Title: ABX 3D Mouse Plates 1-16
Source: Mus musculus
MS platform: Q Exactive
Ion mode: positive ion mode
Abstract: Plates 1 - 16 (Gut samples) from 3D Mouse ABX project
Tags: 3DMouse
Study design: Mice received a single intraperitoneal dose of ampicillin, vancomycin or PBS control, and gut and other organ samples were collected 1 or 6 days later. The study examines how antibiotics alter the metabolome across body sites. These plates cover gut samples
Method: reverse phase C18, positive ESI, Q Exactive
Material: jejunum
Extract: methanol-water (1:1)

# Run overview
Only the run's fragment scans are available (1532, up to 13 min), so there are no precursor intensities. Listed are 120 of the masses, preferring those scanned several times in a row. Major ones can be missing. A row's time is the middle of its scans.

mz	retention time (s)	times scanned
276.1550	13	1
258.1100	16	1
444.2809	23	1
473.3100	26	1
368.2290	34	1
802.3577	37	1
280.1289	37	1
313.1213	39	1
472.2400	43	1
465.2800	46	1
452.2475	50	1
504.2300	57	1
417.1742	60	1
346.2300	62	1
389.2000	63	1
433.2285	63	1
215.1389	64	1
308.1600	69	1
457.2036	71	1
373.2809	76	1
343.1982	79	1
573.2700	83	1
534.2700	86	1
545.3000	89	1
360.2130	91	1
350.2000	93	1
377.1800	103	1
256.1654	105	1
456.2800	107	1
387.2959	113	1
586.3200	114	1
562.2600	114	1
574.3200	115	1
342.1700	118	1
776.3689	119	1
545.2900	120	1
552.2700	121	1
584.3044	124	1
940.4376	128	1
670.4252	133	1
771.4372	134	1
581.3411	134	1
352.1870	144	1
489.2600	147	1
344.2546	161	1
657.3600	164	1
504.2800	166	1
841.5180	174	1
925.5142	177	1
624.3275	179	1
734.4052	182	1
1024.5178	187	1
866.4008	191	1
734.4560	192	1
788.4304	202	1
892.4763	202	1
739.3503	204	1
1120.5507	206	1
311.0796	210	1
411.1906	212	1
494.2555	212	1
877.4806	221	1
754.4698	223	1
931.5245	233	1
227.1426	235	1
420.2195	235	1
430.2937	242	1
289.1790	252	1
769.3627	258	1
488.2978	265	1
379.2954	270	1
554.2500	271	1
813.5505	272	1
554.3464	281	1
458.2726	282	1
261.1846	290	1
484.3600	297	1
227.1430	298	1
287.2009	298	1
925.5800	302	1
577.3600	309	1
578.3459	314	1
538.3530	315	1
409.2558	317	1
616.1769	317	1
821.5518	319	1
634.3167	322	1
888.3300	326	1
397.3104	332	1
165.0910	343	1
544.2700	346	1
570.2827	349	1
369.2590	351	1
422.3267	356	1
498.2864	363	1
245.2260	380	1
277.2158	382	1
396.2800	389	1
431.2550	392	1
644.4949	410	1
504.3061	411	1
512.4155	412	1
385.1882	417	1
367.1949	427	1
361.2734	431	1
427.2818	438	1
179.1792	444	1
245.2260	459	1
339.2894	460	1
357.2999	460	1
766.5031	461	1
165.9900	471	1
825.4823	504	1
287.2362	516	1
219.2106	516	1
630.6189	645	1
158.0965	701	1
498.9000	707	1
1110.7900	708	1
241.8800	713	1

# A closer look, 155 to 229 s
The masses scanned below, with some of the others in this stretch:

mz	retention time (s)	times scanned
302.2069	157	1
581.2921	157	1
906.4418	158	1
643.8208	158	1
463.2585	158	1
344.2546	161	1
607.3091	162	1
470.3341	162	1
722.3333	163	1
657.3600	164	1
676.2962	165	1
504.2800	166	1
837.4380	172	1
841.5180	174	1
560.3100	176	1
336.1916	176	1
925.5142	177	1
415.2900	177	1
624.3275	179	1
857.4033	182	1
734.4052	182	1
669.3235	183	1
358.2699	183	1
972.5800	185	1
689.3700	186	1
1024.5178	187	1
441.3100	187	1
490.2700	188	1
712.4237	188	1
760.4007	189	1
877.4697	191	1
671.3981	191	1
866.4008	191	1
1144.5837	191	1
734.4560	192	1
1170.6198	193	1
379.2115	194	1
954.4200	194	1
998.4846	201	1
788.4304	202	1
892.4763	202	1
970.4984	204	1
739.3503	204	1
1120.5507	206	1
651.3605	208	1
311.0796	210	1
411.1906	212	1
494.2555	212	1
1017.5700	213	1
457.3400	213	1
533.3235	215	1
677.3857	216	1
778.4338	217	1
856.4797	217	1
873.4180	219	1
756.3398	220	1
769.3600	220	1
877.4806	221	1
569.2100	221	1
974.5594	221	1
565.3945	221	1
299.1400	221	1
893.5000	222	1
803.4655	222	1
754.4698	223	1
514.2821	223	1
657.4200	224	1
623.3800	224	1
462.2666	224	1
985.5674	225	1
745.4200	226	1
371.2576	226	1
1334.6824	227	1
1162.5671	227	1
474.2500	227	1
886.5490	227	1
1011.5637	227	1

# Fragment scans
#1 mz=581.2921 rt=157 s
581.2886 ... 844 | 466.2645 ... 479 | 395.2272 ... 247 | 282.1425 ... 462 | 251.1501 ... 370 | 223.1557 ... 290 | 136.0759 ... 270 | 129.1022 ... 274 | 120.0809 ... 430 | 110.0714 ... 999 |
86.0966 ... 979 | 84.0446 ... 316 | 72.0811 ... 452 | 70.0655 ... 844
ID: Fragments with one fitting formula: 136.0759 C8H10NO+, 120.0809 C8H10N+, 110.0714 C5H8N3+, 86.0966 C5H12N+, 84.0446 C4H6NO+, 72.0811 C4H10N+, 70.0655 C4H8N+. Often a marker: 136.0759 (tyrosine immonium), 120.0809 (phenylalanine immonium), 110.0714 (histidine immonium); isomers are possible.

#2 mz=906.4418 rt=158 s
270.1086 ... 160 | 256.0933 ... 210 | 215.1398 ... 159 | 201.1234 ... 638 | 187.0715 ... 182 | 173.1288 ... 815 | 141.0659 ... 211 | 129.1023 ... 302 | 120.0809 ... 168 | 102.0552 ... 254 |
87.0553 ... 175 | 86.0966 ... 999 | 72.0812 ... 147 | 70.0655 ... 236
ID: Likely formula C37H63N9O17 ([M+H]+, ion C37H64N9O17+). Confidence 0.79.
Annotated peaks: 70.0655 C4H8N+; 72.0812 C4H10N+; 86.0966 C5H12N+; 87.0553 C3H7N2O+; 102.0552 C4H8NO2+; 120.0809 C8H10N+; 141.0659 C6H9N2O2+; 173.1288 C8H17N2O2+; 187.0715 C7H11N2O4+; 201.1234 C9H17N2O3+; 215.1398 C10H19N2O3+

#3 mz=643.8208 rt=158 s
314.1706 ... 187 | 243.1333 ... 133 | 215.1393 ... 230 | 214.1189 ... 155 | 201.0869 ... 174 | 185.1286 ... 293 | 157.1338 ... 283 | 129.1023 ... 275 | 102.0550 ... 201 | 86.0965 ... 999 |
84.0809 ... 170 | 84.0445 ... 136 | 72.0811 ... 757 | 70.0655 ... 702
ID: Fragments with one fitting formula: 157.1338 C8H17N2O+, 102.0550 C4H8NO2+, 86.0965 C5H12N+, 84.0809 C5H10N+, 84.0445 C4H6NO+, 72.0811 C4H10N+, 70.0655 C4H8N+. Often a marker: 86.0965 (leucine or isoleucine immonium), 84.0809 (lysine or pipecolate immonium), 70.0655 (proline immonium); isomers are possible.

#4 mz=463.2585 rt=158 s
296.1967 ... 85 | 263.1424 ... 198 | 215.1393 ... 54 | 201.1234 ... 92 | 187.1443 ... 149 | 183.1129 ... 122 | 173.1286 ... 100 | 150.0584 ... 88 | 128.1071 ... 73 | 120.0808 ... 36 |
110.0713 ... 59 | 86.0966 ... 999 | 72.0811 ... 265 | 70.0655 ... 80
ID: Likely formula C20H38N4O6S ([M+H]+, ion C20H39N4O6S+). Confidence 0.80.
Annotated peaks: 70.0655 C4H8N+; 72.0811 C4H10N+; 86.0966 C5H12N+; 110.0713 C5H8N3+; 128.1071 C7H14NO+; 150.0584 C5H12NO2S+; 173.1286 C8H17N2O2+; 183.1129 C9H15N2O2+; 187.1443 C9H19N2O2+; 201.1234 C9H17N2O3+; 215.1393 C10H19N2O3+; 263.1424 C11H23N2O3S+; 296.1967 C15H26N3O3+

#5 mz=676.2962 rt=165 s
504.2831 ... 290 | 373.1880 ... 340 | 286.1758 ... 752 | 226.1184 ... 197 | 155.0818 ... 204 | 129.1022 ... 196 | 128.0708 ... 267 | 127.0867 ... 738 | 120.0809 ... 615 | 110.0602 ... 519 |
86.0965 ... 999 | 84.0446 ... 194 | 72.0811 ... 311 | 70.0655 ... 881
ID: Fragments with one fitting formula: 155.0818 C7H11N2O2+, 128.0708 C6H10NO2+, 127.0867 C6H11N2O+, 120.0809 C8H10N+, 110.0602 C6H8NO+, 86.0965 C5H12N+, 84.0446 C4H6NO+, 72.0811 C4H10N+, 70.0655 C4H8N+. Often a marker: 120.0809 (phenylalanine immonium), 86.0965 (leucine or isoleucine immonium), 84.0446 (glutamate or glutamine fragment); isomers are possible.

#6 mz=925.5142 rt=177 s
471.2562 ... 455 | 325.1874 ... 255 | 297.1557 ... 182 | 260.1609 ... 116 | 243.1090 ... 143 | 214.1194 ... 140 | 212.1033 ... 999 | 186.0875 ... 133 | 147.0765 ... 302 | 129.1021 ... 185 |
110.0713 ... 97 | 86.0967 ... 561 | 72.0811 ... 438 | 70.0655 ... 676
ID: Fragments with one fitting formula: 147.0765 C5H11N2O3+, 110.0713 C5H8N3+, 86.0967 C5H12N+, 72.0811 C4H10N+, 70.0655 C4H8N+. Often a marker: 86.0967 (leucine or isoleucine immonium), 70.0655 (proline immonium); isomers are possible.

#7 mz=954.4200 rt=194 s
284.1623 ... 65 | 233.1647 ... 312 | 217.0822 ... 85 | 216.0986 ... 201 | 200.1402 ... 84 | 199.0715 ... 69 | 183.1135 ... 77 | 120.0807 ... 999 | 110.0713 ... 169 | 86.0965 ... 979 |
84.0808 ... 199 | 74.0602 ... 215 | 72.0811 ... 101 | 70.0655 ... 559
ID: Fragments with one fitting formula: 120.0807 C8H10N+, 110.0713 C5H8N3+, 86.0965 C5H12N+, 84.0808 C5H10N+, 74.0602 C3H8NO+, 72.0811 C4H10N+, 70.0655 C4H8N+. Often a marker: 120.0807 (phenylalanine immonium), 110.0713 (histidine immonium), 86.0965 (leucine or isoleucine immonium); isomers are possible.

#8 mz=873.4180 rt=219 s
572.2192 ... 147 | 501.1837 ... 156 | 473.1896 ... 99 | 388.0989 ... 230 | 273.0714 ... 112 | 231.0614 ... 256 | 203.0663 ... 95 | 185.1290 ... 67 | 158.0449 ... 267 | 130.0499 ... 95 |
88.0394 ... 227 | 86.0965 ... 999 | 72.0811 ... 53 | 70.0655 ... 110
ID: Fragments with one fitting formula: 158.0449 C6H8NO4+, 130.0499 C5H8NO3+, 88.0394 C3H6NO2+, 86.0965 C5H12N+, 72.0811 C4H10N+, 70.0655 C4H8N+. Often a marker: 86.0965 (leucine or isoleucine immonium); isomers are possible.

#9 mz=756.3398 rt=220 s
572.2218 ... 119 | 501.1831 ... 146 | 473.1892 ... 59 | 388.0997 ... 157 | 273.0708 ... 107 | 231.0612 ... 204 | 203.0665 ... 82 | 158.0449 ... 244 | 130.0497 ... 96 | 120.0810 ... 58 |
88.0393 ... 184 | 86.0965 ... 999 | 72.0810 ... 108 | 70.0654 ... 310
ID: Fragments with one fitting formula: 158.0449 C6H8NO4+, 130.0497 C5H8NO3+, 120.0810 C8H10N+, 88.0393 C3H6NO2+, 86.0965 C5H12N+, 72.0810 C4H10N+, 70.0654 C4H8N+. Often a marker: 86.0965 (leucine or isoleucine immonium), 70.0654 (proline immonium); isomers are possible.

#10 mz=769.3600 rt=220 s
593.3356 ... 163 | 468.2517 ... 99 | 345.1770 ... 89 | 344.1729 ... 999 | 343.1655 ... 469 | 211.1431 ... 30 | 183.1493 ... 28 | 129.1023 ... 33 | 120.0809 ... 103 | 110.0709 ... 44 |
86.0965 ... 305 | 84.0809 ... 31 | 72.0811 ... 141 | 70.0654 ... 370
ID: Fragments with one fitting formula: 120.0809 C8H10N+, 86.0965 C5H12N+, 72.0811 C4H10N+, 70.0654 C4H8N+. Often a marker: 86.0965 (leucine or isoleucine immonium), 70.0654 (proline immonium); isomers are possible.

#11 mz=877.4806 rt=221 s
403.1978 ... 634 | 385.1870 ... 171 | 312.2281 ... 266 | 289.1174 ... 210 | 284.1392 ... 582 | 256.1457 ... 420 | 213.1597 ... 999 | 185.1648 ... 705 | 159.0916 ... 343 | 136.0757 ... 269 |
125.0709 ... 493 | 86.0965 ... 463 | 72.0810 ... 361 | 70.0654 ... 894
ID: Likely Spinorphin, CC(C)CC(N)C(=O)NC(C(=O)NC(C(=O)NC(Cc1ccc(O)cc1)C(=O)N1CCCC1C(=O)NC(Cc1c[nH]c2ccccc12)C(=O)NC(C(=O)O)C(C)O)C(C)C)C(C)C or a close isomer (C45H64N8O10, [M+H]+). Confidence 0.72.
Annotated peaks: 70.0654 C4H8N+; 72.0810 C4H10N+; 86.0965 C5H12N+; 125.0709 C6H9N2O+; 136.0757 C8H10NO+; 159.0916 C10H11N2+; 185.1648 C10H21N2O+; 213.1597 C11H21N2O2+; 256.1457 C17H20O2+•; 284.1392 C16H18N3O2+; 289.1174 C15H17N2O4+; 312.2281 C16H30N3O3+

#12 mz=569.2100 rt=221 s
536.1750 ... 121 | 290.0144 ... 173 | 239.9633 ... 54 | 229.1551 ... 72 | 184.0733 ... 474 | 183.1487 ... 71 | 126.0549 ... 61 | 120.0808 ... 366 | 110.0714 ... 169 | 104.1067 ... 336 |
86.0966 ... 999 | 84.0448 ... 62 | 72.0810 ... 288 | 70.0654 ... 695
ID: Fragments with one fitting formula: 126.0549 C6H8NO2+, 120.0808 C8H10N+, 110.0714 C5H8N3+, 104.1067 C5H14NO+, 86.0966 C5H12N+, 84.0448 C4H6NO+, 72.0810 C4H10N+, 70.0654 C4H8N+. Often a marker: 120.0808 (phenylalanine immonium), 110.0714 (histidine immonium), 104.1067 (choline); isomers are possible. Ranked ion formulas (unconfirmed): C24H33N4O12+, score 0.09.

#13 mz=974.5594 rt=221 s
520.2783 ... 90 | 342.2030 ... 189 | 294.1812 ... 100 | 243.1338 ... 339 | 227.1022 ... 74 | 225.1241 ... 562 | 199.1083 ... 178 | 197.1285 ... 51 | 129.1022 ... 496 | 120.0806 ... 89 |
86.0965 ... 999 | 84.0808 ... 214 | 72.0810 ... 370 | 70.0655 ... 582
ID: Best ion formula, uncertain: C46H74N11O12+. The selected precursor is its M+2 isotope peak. Confidence 0.64.

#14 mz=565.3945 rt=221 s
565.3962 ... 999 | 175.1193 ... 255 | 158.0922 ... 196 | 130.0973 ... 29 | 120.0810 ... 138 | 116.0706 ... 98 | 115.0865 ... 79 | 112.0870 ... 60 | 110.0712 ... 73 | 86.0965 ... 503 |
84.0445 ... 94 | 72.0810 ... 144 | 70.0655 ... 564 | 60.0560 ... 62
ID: Tentatively Arg-CA, CC(CCC(=O)NC(CCCNC(=N)N)C(=O)O)C1CCC2C3C(O)CC4CC(O)CCC4(C)C3CC(O)C12C or a related isomer (C30H52N4O6, [M+H]+). Confidence 0.64.
Annotated peaks: 70.0655 C4H8N+; 72.0810 C4H10N+; 84.0445 C4H6NO+; 86.0965 C5H12N+; 110.0712 C5H8N3+; 112.0870 C5H10N3+; 115.0865 C5H11N2O+; 116.0706 C5H10NO2+; 120.0810 C8H10N+; 130.0973 C5H12N3O+; 158.0922 C6H12N3O2+; 175.1193 C6H15N4O2+; 565.3962 C30H53N4O6+ (precursor)

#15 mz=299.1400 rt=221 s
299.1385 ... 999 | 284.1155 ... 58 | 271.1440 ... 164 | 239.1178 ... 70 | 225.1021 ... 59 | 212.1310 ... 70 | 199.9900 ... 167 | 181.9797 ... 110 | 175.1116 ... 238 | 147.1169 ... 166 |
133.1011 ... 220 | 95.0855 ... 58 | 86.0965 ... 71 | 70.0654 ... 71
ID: Fragments with one fitting formula: 147.1169 C11H15+, 133.1011 C10H13+, 95.0855 C7H11+, 86.0965 C5H12N+, 70.0654 C4H8N+. Often a marker: 86.0965 (leucine or isoleucine immonium), 70.0654 (proline immonium); isomers are possible.

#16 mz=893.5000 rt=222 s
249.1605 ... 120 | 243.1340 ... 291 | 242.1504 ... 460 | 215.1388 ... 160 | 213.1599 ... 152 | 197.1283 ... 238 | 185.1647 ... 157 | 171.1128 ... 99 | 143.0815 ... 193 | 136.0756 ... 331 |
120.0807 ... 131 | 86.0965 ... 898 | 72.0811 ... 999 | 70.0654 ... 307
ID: Fragments with one fitting formula: 171.1128 C8H15N2O2+, 143.0815 C6H11N2O2+, 136.0756 C8H10NO+, 120.0807 C8H10N+, 86.0965 C5H12N+, 72.0811 C4H10N+, 70.0654 C4H8N+. Often a marker: 136.0756 (tyrosine immonium), 86.0965 (leucine or isoleucine immonium), 70.0654 (proline immonium); isomers are possible.

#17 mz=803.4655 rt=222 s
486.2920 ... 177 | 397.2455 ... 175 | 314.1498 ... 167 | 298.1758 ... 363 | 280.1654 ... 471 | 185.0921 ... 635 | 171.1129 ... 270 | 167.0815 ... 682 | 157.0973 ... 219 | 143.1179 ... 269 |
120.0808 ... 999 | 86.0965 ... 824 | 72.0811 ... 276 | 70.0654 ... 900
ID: Best ion formula, uncertain: C39H63N8O10+. Confidence 0.59.
Annotated peaks: 70.0654 C4H8N+; 72.0811 C4H10N+; 86.0965 C5H12N+; 120.0808 C8H10N+; 143.1179 C7H15N2O+; 157.0973 C7H13N2O2+; 167.0815 C8H11N2O2+; 171.1129 C8H15N2O2+; 185.0921 C8H13N2O3+; 280.1654 C14H22N3O3+; 298.1758 C14H24N3O4+; 314.1498 C17H20N3O3+; 486.2920 C22H40N5O7+

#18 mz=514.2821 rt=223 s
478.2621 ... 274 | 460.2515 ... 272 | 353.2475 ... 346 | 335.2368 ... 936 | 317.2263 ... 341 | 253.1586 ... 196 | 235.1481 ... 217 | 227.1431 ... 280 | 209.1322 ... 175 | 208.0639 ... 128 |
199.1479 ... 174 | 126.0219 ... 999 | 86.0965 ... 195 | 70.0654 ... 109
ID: Tentatively 7-oxo-taurodeoxycholate, CC(CCC(=O)NCCS(=O)(=O)O)C1CCC2C3C(=O)CC4CC(O)CCC4(C)C3CC(O)C12C (C26H43NO7S, [M+H]+). Confidence 0.55.
Annotated peaks: 70.0654 C4H8N+; 86.0965 C5H12N+; 126.0219 C2H8NO3S+; 199.1479 C15H19+; 208.0639 C7H14NO4S+; 209.1322 C16H17+; 227.1431 C16H19O+; 235.1481 C18H19+; 253.1586 C18H21O+; 317.2263 C24H29+; 335.2368 C24H31O+; 353.2475 C24H33O2+; 460.2515 C26H38NO4S+ (3 H2O lost); 478.2621 C26H40NO5S+ (2 H2O lost)
Chance of each structure for C26H43NO7S [M+H]+: 0.55 7-oxo-taurodeoxycholate, CC(CCC(=O)NCCS(=O)(=O)O)C1CCC2C3C(=O)CC4CC(O)CCC4(C)C3CC(O)C12C; 0.45 not listed

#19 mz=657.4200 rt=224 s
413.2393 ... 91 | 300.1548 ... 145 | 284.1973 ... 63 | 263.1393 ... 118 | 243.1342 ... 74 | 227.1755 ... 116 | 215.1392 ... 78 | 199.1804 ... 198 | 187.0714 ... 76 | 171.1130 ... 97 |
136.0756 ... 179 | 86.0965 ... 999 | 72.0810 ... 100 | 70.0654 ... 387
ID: Fragments with one fitting formula: 171.1130 C8H15N2O2+, 136.0756 C8H10NO+, 86.0965 C5H12N+, 72.0810 C4H10N+, 70.0654 C4H8N+. Often a marker: 136.0756 (tyrosine immonium), 86.0965 (leucine or isoleucine immonium), 70.0654 (proline immonium); isomers are possible.

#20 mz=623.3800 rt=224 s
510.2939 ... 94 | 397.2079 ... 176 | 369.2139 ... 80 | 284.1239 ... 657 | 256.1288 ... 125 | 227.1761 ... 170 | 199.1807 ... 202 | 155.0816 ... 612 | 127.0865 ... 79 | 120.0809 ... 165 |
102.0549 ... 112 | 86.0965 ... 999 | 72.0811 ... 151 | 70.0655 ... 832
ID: Fragments with one fitting formula: 155.0816 C7H11N2O2+, 127.0865 C6H11N2O+, 120.0809 C8H10N+, 102.0549 C4H8NO2+, 86.0965 C5H12N+, 72.0811 C4H10N+, 70.0655 C4H8N+. Often a marker: 120.0809 (phenylalanine immonium), 86.0965 (leucine or isoleucine immonium), 70.0655 (proline immonium); isomers are possible. Ranked ion formulas (unconfirmed): C35H51N4O6+, score 0.11.

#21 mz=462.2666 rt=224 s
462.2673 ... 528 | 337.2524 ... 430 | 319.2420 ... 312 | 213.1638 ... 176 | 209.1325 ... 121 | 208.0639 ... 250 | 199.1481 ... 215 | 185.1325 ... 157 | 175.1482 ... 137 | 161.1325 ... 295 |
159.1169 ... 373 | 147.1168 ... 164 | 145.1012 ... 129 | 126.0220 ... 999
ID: Best ion formula, uncertain: C26H40NO4S+. Confidence 0.64.
Annotated peaks: 126.0220 C2H8NO3S+; 145.1012 C11H13+; 147.1168 C11H15+; 159.1169 C12H15+; 161.1325 C12H17+; 175.1482 C13H19+; 185.1325 C14H17+; 199.1481 C15H19+; 208.0639 C7H14NO4S+; 209.1325 C16H17+; 213.1638 C16H21+; 319.2420 C24H31+; 337.2524 C24H33O+; 462.2673 C26H40NO4S+ (precursor)

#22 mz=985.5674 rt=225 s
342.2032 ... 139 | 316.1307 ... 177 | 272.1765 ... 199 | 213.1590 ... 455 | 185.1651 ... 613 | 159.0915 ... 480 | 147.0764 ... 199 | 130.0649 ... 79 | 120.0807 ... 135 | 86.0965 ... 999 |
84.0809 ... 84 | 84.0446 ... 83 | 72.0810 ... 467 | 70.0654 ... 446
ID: Fragments with one fitting formula: 159.0915 C10H11N2+, 147.0764 C5H11N2O3+, 130.0649 C9H8N+, 120.0807 C8H10N+, 86.0965 C5H12N+, 84.0809 C5H10N+, 84.0446 C4H6NO+, 72.0810 C4H10N+, 70.0654 C4H8N+. Often a marker: 159.0915 (tryptophan immonium), 86.0965 (leucine or isoleucine immonium), 70.0654 (proline immonium); isomers are possible.

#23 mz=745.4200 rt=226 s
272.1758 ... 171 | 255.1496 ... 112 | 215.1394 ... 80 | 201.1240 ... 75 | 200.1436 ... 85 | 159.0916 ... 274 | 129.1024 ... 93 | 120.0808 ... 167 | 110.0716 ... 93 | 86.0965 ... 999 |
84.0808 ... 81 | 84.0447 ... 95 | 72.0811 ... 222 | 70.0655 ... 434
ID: Best ion formula, uncertain: C36H57N8O9+. This scan alone may not settle the call. Confidence 0.53.
Annotated peaks: 70.0655 C4H8N+; 72.0811 C4H10N+; 84.0447 C4H6NO+; 84.0808 C5H10N+; 86.0965 C5H12N+; 110.0716 C5H8N3+; 120.0808 C8H10N+; 159.0916 C10H11N2+; 200.1436 C14H18N+; 201.1240 C9H17N2O3+; 215.1394 C10H19N2O3+; 255.1496 C16H19N2O+; 272.1758 C16H22N3O+

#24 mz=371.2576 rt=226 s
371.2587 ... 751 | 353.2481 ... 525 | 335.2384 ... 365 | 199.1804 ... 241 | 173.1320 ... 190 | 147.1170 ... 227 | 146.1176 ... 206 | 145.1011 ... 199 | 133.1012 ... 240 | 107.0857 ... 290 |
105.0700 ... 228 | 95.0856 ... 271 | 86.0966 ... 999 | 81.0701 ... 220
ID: Losses from the precursor: H2O to 353.2481. Fragments with one fitting formula: 173.1320 C13H17+, 147.1170 C11H15+, 146.1176 C7H16NO2+, 145.1011 C11H13+, 133.1012 C10H13+, 107.0857 C8H11+, 105.0700 C8H9+, 95.0856 C7H11+, 86.0966 C5H12N+, 81.0701 C6H9+. Often a marker: 86.0966 (leucine or isoleucine immonium); isomers are possible.

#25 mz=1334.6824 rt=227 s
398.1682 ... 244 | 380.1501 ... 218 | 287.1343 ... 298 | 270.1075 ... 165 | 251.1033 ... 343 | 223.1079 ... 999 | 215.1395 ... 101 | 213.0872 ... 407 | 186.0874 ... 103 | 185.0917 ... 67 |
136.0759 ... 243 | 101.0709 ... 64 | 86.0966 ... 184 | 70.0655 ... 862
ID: Fragments with one fitting formula: 136.0759 C8H10NO+, 101.0709 C4H9N2O+, 86.0966 C5H12N+, 70.0655 C4H8N+. Often a marker: 136.0759 (tyrosine immonium), 86.0966 (leucine or isoleucine immonium), 70.0655 (proline immonium); isomers are possible.

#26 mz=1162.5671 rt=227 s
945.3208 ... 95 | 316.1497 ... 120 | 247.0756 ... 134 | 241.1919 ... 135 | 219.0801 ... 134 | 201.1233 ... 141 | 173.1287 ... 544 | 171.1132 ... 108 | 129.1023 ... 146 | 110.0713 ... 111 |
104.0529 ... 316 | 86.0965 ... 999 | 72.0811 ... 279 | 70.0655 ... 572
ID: Fragments with one fitting formula: 173.1287 C8H17N2O2+, 171.1132 C8H15N2O2+, 110.0713 C5H8N3+, 86.0965 C5H12N+, 72.0811 C4H10N+, 70.0655 C4H8N+. Often a marker: 86.0965 (leucine or isoleucine immonium), 70.0655 (proline immonium); isomers are possible.

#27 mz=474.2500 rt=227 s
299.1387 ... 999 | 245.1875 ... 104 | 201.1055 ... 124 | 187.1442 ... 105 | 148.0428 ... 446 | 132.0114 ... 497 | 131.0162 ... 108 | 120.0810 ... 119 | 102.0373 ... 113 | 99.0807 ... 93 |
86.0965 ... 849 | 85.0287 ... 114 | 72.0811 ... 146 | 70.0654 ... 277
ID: Best ion formula, uncertain: C23H40NO7S+. This scan alone may not settle the call. Confidence 0.82.
Annotated peaks: 70.0654 C4H8N+; 72.0811 C4H10N+; 85.0287 C4H5O2+; 86.0965 C5H12N+; 99.0807 C6H11O+; 102.0373 C4H8NS+; 120.0810 C8H10N+; 131.0162 C5H7O2S+; 132.0114 C4H6NO2S+; 148.0428 C5H10NO2S+

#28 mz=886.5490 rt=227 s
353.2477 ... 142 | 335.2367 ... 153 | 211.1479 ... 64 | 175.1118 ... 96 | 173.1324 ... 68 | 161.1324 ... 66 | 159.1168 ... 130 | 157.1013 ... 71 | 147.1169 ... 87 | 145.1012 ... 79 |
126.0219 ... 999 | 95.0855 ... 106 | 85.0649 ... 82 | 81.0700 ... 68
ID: Fragments with one fitting formula: 173.1324 C13H17+, 161.1324 C12H17+, 159.1168 C12H15+, 157.1013 C12H13+, 147.1169 C11H15+, 145.1012 C11H13+, 95.0855 C7H11+, 85.0649 C5H9O+, 81.0700 C6H9+.

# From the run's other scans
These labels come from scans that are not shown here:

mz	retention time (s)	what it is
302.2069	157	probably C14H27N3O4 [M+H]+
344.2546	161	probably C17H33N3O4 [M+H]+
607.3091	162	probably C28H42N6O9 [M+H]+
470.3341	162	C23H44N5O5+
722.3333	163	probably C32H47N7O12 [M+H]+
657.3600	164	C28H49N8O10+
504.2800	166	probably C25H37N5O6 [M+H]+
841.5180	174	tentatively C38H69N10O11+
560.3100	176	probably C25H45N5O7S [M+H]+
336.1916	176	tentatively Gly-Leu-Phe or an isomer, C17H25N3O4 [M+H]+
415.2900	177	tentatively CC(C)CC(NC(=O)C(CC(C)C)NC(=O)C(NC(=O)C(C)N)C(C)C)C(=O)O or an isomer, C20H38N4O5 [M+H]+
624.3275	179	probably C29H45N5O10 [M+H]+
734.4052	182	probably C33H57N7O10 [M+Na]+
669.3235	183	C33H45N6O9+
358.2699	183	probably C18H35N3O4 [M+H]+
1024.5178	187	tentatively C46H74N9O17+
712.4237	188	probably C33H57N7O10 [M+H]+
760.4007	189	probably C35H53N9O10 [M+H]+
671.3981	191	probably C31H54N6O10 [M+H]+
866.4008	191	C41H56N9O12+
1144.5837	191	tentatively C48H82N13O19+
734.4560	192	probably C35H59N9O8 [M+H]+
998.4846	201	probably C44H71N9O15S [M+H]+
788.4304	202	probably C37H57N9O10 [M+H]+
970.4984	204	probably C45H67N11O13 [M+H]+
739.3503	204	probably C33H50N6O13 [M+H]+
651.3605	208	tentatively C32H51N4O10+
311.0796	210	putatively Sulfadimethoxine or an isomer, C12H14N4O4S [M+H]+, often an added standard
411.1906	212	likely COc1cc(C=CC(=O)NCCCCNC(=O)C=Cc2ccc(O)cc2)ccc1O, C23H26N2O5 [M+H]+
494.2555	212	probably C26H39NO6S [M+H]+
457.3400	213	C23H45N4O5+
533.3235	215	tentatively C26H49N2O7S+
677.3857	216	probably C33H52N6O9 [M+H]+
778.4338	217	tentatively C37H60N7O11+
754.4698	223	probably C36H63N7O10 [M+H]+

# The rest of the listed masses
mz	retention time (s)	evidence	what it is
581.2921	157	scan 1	unknown
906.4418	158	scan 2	probably C37H63N9O17 [M+H]+
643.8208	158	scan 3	unknown
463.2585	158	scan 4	probably C20H38N4O6S [M+H]+
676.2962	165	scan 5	unknown
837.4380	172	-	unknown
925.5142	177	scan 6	unknown
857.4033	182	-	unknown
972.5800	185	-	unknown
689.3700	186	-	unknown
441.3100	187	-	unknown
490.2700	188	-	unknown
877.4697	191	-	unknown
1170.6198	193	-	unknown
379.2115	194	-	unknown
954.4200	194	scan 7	unknown
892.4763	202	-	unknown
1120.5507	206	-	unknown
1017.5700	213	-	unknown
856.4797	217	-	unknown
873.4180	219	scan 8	unknown
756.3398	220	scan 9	unknown
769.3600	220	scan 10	unknown
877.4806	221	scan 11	likely Spinorphin or an isomer, C45H64N8O10 [M+H]+
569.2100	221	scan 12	unknown
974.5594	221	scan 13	perhaps an isotope peak of C46H74N11O12+
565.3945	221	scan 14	tentatively Arg-CA or an isomer, C30H52N4O6 [M+H]+
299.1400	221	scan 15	unknown
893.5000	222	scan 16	unknown
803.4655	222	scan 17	tentatively C39H63N8O10+
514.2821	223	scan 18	tentatively 7-oxo-taurodeoxycholate, C26H43NO7S [M+H]+
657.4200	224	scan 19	unknown
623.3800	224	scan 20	unknown
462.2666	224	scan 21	tentatively C26H40NO4S+
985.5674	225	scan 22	unknown
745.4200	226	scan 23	tentatively C36H57N8O9+
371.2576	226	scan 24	unknown
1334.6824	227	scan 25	unknown
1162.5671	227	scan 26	unknown
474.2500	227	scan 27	tentatively C23H40NO7S+
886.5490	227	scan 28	unknown
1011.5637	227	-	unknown